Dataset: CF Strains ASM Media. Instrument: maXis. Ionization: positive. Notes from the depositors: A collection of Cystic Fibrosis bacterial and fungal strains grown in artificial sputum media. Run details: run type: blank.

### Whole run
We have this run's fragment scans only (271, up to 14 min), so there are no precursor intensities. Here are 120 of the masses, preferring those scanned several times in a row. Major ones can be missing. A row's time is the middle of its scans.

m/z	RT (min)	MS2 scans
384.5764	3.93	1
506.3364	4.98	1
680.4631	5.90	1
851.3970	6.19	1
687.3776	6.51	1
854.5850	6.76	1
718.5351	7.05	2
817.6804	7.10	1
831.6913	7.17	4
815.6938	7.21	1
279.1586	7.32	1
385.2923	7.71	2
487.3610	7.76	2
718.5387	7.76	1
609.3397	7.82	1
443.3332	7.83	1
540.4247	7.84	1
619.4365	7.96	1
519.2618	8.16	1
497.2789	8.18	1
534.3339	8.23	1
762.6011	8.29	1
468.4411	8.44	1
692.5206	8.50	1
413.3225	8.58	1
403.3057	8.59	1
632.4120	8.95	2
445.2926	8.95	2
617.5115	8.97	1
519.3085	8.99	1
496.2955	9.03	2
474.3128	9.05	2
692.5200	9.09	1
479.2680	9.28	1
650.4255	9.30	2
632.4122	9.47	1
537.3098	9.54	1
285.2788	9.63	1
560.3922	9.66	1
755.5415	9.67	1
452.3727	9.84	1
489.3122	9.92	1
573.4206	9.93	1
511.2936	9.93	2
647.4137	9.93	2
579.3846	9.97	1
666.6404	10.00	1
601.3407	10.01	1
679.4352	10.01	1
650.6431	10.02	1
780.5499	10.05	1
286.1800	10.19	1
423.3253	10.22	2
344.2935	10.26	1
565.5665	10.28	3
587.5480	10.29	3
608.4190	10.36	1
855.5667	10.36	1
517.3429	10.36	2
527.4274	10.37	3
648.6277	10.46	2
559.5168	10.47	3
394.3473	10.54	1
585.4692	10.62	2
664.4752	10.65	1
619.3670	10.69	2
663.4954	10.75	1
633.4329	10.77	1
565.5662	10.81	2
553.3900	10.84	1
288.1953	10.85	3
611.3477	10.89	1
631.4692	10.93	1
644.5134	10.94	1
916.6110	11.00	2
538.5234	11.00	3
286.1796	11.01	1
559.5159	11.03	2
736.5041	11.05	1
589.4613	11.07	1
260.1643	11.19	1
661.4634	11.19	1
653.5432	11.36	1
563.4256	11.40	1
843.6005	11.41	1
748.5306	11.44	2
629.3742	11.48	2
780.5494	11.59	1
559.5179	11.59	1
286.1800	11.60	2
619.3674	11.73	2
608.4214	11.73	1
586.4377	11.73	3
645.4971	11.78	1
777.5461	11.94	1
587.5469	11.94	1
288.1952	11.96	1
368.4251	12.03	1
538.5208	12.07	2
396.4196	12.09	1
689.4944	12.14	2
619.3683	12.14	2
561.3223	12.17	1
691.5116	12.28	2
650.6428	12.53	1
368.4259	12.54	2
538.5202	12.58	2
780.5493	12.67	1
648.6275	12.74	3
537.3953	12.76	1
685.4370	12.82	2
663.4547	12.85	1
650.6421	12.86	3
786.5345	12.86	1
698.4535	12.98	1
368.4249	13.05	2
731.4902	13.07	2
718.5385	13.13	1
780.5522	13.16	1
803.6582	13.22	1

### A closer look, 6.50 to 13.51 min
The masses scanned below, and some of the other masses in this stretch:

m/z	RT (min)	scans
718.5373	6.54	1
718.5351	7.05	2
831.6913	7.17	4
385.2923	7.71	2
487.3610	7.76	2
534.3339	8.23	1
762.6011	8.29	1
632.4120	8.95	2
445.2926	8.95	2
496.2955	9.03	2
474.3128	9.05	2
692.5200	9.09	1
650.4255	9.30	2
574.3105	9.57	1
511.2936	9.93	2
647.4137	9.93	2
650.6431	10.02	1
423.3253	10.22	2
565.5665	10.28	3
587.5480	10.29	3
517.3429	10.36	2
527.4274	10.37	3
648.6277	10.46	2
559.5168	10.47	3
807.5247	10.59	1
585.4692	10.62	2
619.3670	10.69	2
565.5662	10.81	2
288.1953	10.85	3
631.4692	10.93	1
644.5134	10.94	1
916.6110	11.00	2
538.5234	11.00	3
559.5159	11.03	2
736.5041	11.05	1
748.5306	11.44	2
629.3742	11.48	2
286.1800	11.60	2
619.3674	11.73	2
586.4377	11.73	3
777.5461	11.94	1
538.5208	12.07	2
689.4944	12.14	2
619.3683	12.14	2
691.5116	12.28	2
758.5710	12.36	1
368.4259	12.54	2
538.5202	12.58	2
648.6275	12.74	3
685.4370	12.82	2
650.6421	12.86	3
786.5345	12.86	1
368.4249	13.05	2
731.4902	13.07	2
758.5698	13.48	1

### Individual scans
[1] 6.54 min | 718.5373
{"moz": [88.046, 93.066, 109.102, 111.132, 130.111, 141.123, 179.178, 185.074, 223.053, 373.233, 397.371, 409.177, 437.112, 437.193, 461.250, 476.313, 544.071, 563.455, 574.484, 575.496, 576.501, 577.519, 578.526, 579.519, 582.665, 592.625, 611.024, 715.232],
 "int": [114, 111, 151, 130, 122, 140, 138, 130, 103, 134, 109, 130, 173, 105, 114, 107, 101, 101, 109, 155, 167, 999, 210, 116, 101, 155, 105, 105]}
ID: Best ion formula, uncertain: C39H77NO8P+. Likely class: Glycerophospholipids.
Peak assignments:
- 109.102 C8H13+
- 373.233 C16H38O7P+
- 397.371 C25H49O3+
- 476.313 C24H47NO6P+
- 574.484 C36H64NO4+
- 576.501 C36H66NO4+
- 577.519 C37H69O4+
- 578.526 C33H73NO4P+

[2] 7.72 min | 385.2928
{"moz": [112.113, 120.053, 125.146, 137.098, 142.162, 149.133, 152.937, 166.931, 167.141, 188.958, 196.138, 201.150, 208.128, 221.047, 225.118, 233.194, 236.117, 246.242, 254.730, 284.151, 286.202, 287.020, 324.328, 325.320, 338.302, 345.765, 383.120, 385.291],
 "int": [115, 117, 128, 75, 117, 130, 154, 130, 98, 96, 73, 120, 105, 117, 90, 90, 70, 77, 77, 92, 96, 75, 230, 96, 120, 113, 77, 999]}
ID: By mass alone: 149.133 C11H17+, 112.113 C7H14N+. No confident formula. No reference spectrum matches.

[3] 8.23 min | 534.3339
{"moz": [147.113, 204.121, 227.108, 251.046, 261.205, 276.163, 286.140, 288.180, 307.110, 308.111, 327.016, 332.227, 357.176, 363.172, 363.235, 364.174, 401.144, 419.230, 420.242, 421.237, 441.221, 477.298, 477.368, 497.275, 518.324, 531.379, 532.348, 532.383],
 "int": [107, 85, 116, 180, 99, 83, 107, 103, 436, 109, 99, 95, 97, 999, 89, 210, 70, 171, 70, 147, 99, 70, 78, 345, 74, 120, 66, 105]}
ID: C30H49NO5P+; most likely C30H45O5P as [M+NH4]+. No structure assigned. This scan alone may not settle the call.
Peak assignments:
- 227.108 C15H15O2+
- 251.046 C12H12O4P+
- 307.110 C16H20O4P+
- 363.172 C20H28O4P+
Ranked candidates for C30H45O5P [M+NH4]+:
- 0.18 CC(=O)OP(=O)(Oc1ccc(C(C)(C)C)cc1C(C)(C)C)Oc1ccc(C(C)(C)C)cc1C(C)(C)C (in silico)
- 0.82 something else

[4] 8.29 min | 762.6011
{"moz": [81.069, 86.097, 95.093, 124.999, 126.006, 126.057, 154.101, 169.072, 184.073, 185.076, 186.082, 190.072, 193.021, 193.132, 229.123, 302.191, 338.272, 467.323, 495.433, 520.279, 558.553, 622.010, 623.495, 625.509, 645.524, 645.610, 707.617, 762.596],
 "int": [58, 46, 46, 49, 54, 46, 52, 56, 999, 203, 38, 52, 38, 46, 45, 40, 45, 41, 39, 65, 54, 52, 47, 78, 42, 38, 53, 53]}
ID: Lipid: PC 34:0 (C42H84NO8P, [M+H]+).
Peak assignments:
- 81.069 C6H9+
- 86.097 C5H12N+
- 124.999 C2H6O4P+
- 184.073 C5H15NO4P+
- 190.072 C7H12NO5+
- 229.123 C15H17O2+
- 645.524 C37H74O6P+
- 762.596 C42H85NO8P+ precursor

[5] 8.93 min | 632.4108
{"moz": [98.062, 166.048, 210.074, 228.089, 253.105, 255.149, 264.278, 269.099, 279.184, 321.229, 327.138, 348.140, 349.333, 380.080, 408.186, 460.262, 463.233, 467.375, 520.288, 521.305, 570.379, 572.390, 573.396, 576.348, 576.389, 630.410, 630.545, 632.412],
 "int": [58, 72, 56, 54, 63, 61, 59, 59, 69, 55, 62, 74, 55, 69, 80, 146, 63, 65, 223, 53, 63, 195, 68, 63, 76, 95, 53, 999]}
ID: Losses from the precursor: C4H8 to 576.348, C2H4O2 to 572.390. No confident formula. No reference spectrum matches.

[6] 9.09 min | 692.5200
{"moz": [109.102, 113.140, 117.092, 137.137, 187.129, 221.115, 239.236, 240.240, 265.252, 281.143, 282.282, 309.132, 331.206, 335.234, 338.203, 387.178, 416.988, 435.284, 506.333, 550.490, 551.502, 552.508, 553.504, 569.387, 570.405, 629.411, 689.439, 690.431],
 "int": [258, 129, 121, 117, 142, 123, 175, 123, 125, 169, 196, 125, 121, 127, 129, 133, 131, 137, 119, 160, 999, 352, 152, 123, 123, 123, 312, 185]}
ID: PE 32:0, C37H74NO8P, [M+H]+; phosphatidylethanolamine by its class-specific fragments. Sum composition; the individual chains are not resolved.
Peak assignments:
- 109.102 C8H13+
- 117.092 C6H13O2+
- 239.236 C16H31O+
- 265.252 C18H33O+
- 335.234 C17H36O4P+
- 435.284 C22H44O6P+
- 551.502 C35H67O4+

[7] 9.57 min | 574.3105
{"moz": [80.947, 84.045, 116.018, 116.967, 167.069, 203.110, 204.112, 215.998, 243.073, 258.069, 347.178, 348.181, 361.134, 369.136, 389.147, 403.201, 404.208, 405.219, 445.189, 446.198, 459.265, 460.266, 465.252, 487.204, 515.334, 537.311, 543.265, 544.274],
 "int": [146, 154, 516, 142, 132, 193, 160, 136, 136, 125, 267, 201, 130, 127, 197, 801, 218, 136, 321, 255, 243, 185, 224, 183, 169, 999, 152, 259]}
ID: Losses from the precursor: CH5N to 543.265. By mass alone: 84.045 C4H6NO+. Possible markers: 84.045 (glutamate or glutamine fragment). No confident formula. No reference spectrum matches.

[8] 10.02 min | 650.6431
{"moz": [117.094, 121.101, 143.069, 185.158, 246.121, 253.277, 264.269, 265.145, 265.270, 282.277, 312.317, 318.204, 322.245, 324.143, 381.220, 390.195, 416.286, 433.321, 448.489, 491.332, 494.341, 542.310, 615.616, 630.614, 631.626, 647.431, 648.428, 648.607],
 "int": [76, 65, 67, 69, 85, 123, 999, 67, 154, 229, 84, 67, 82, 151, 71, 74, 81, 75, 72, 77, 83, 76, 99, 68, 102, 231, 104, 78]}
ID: The fragments point to ceramide: Cer 18:1;O2/24:0, C42H83NO3, [M+H]+. Double-bond positions are not determined.
Peak assignments:
- 121.101 C9H13+
- 264.269 C18H34N+
- 282.277 C18H36NO+
- 448.489 C31H62N+

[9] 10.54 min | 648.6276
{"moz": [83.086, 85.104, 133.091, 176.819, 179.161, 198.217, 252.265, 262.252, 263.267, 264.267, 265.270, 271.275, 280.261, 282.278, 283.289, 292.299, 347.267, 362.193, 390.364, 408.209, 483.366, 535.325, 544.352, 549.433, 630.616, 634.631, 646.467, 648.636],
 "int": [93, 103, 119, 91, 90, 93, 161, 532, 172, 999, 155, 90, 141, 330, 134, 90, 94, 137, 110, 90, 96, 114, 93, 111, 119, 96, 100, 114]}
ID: Level 3: Cer 42:2;O2 | C42H81NO3 | [M+H]+.
Peak assignments:
- 83.086 C6H11+
- 262.252 C18H32N+
- 264.267 C18H34N+
- 282.278 C18H36NO+
- 292.299 C20H38N+
- 630.616 C42H80NO2+ (loss of H2O)
- 648.636 C42H82NO3+ precursor

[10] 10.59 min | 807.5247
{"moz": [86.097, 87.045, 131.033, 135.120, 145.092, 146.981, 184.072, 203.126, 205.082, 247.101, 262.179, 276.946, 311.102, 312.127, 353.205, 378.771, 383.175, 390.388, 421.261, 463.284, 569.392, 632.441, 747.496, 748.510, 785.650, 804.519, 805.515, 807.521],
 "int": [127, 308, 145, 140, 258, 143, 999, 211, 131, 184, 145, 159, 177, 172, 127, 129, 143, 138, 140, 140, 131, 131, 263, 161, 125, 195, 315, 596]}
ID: By mass alone: 87.045 C4H7O2+, 86.097 C5H12N+. No confident formula. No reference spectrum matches.

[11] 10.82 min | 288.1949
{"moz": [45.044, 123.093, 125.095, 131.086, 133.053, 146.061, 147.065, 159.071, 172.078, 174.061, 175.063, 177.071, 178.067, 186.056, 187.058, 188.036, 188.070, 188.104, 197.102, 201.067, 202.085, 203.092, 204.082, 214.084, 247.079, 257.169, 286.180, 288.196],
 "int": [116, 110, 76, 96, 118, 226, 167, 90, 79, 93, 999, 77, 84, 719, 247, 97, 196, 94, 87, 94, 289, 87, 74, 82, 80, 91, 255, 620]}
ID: The ion is C18H26NO2+.
Peak assignments:
- 125.095 C8H13O+
- 131.086 C10H11+
- 146.061 C9H8NO+
- 188.070 C11H10NO2+
- 202.085 C12H12NO2+ (loss of C6H14)
- 288.196 C18H26NO2+ precursor

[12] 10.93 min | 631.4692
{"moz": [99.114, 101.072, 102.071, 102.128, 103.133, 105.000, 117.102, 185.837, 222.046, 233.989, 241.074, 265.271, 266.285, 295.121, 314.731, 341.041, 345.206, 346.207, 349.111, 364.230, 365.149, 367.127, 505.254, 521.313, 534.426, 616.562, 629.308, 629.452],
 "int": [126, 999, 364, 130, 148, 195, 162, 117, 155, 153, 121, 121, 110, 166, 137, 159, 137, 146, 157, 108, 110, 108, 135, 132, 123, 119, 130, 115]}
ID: By mass alone: 117.102 C5H13N2O+, 102.128 C6H16N+, 101.072 C4H9N2O+. No confident formula. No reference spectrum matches.

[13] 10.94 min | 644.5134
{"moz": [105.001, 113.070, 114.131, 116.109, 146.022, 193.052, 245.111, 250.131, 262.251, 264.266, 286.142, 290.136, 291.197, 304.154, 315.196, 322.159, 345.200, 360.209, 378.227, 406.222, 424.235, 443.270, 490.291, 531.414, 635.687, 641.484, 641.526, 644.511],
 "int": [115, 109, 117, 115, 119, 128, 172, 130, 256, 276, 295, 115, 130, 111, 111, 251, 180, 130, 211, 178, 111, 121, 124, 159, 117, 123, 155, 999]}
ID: HexCer 30:1;O2, C36H69NO8, [M+H]+; hexosylceramide by its class-specific fragments. Only the total of carbons and double bonds is known.
Peak assignments:
- 286.142 C17H20NO3+
- 291.197 C18H27O3+
- 304.154 C17H22NO4+
- 315.196 C20H27O3+
- 644.511 C36H70NO8+ precursor

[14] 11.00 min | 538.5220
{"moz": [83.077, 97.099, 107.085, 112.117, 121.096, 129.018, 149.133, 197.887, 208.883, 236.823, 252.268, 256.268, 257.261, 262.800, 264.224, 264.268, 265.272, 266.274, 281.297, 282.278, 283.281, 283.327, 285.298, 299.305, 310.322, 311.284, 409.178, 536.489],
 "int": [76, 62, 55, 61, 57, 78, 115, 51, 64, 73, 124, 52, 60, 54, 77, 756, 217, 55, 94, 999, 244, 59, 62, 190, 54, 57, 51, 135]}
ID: The fragments point to ceramide: Cer 18:1;O2/16:0, C34H67NO3, [M+H]+.
Peak assignments:
- 107.085 C8H11+
- 149.133 C11H17+
- 252.268 C17H34N+
- 264.268 C18H34N+
- 282.278 C18H36NO+

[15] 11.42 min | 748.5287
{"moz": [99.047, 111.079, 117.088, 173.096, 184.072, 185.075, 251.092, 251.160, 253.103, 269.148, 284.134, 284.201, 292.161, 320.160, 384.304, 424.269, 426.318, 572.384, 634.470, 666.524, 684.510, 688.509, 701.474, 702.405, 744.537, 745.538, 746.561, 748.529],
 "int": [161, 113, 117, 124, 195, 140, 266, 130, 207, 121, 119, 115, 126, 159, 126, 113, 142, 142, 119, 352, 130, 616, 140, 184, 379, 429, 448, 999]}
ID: Losses from the precursor: C2H4O2 to 688.509, CH2O2 + H2O to 684.510. No confident formula. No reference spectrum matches.

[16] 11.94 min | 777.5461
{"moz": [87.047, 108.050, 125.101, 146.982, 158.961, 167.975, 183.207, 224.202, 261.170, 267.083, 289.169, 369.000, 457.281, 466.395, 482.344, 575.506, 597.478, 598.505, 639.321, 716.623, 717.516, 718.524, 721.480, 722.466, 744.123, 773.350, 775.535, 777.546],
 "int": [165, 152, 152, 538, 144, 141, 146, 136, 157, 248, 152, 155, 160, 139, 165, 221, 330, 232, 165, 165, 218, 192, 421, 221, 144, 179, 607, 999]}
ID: Losses from the precursor: C4H8 to 721.480. No confident formula. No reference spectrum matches.

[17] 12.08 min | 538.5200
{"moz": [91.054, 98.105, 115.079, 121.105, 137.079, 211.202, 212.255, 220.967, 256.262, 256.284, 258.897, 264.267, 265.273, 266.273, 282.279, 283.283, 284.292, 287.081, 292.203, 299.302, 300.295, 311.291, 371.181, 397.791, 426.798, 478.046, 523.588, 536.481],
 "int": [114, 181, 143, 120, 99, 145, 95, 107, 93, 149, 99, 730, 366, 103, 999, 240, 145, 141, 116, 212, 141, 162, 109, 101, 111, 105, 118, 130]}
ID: Cer 18:1;O2/16:0, C34H67NO3, [M+H]+; ceramide by its class-specific fragments. Double-bond positions are not determined.
Peak assignments:
- 91.054 C7H7+
- 256.262 C16H34NO+
- 264.267 C18H34N+
- 282.279 C18H36NO+

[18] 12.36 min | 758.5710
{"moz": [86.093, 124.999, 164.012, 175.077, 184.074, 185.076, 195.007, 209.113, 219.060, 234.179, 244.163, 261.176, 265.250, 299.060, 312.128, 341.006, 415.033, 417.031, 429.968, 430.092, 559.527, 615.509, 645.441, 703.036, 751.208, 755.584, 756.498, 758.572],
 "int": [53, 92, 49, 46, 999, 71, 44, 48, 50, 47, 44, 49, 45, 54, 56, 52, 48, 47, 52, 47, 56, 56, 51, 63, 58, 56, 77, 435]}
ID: Fragments are those of a phosphatidylcholine. Mass fits PC 34:2, C42H80NO8P, as [M+H]+. Only the total of carbons and double bonds is known.
Peak assignments:
- 124.999 C2H6O4P+
- 184.074 C5H15NO4P+
- 615.509 C36H72O5P+
- 758.572 C42H81NO8P+ precursor

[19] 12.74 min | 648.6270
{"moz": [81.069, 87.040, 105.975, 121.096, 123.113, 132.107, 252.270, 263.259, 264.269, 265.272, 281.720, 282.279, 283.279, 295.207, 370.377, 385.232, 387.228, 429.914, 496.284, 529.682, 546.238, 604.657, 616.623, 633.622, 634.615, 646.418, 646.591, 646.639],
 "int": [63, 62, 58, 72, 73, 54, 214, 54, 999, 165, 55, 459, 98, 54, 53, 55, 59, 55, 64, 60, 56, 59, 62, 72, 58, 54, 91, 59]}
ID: Lipid: Cer 18:1;O2/24:1 (C42H81NO3, [M+H]+). Double-bond positions are not determined.
Peak assignments:
- 81.069 C6H9+
- 252.270 C17H34N+
- 264.269 C18H34N+
- 282.279 C18H36NO+
- 634.615 C41H80NO3+ (loss of CH2)

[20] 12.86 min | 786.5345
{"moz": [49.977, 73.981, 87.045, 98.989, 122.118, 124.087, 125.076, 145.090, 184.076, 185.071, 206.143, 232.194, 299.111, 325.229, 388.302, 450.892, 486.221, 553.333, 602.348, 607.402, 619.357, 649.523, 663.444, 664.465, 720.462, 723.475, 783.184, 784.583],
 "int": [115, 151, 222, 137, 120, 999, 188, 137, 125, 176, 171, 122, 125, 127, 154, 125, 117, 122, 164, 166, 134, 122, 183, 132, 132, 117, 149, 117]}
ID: Best ion formula, uncertain: C42H77NO10P+. This scan alone may not settle the call.
Peak assignments:
- 87.045 C4H7O2+
- 184.076 C12H10NO+
- 299.111 C14H19O7+
- 388.302 C28H38N+
- 486.221 C23H37NO8P+
- 602.348 C30H53NO9P+
- 619.357 C31H56O10P+
- 664.465 C38H67NO6P+
- 720.462 C40H67NO8P+

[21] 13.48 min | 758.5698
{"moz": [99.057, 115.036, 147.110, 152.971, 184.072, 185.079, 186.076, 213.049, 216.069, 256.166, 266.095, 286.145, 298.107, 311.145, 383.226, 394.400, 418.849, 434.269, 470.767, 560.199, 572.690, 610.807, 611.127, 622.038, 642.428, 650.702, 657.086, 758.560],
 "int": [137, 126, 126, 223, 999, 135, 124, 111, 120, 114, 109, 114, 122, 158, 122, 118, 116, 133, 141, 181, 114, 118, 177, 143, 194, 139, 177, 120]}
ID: [M+H]+ of PC 34:2, C42H80NO8P (rule-based lipid annotation).
Peak assignments:
- 184.072 C5H15NO4P+
- 256.166 C10H27NO4P+
- 286.145 C17H20NO3+
- 434.269 C21H41NO6P+

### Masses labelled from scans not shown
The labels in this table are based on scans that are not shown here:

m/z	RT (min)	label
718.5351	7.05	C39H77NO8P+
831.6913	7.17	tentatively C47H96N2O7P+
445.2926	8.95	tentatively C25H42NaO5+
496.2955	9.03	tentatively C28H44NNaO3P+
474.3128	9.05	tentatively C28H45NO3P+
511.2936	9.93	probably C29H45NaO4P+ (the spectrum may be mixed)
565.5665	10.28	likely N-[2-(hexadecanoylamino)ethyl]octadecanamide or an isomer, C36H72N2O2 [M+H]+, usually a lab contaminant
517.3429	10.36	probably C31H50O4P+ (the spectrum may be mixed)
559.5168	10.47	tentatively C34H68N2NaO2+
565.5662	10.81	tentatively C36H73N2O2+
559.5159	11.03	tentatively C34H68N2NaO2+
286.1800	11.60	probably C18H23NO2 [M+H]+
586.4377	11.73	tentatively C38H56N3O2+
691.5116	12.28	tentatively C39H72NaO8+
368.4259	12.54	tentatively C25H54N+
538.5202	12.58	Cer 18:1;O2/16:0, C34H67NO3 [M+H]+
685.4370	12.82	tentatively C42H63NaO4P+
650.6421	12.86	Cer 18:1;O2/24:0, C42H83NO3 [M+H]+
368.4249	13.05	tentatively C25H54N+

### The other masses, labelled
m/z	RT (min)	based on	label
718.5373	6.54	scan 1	tentatively C39H77NO8P+
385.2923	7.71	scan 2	unlabelled
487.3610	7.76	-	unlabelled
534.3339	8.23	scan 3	probably C30H45O5P [M+NH4]+
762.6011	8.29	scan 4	PC 34:0, C42H84NO8P [M+H]+
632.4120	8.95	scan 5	unlabelled
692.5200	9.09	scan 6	PE 32:0, C37H74NO8P [M+H]+
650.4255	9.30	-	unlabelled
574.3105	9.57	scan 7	unlabelled
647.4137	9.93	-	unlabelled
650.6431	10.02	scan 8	Cer 18:1;O2/24:0, C42H83NO3 [M+H]+
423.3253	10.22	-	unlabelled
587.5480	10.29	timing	probably [M+Na]+ of the molecule that gives 565.5665 (likely N-[2-(hexadecanoylamino)ethyl]octadecanamide or an isomer), usually a lab contaminant
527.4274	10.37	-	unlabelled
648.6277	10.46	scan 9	Cer 42:2;O2, C42H81NO3 [M+H]+
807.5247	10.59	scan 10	unlabelled
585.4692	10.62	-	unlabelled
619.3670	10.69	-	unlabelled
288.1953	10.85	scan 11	C18H26NO2+
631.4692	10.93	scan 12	unlabelled
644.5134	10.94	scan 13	HexCer 30:1;O2, C36H69NO8 [M+H]+
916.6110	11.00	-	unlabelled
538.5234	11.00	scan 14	Cer 18:1;O2/16:0, C34H67NO3 [M+H]+
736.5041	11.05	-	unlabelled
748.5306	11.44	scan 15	unlabelled
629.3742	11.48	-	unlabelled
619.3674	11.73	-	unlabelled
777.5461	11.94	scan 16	unlabelled
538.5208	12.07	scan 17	Cer 18:1;O2/16:0, C34H67NO3 [M+H]+
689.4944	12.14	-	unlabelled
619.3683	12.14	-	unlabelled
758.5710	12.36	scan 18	PC 34:2, C42H80NO8P [M+H]+
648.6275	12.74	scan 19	Cer 18:1;O2/24:1, C42H81NO3 [M+H]+
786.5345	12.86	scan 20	tentatively C42H77NO10P+
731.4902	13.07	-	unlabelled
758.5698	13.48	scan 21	PC 34:2, C42H80NO8P [M+H]+

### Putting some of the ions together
- At 10.28 min, 2 masses probably come from one molecule, likely N-[2-(hexadecanoylamino)ethyl]octadecanamide or an isomer (C36H72N2O2), usually a lab contaminant: 565.5665 [M+H]+ and 587.5480 [M+Na]+.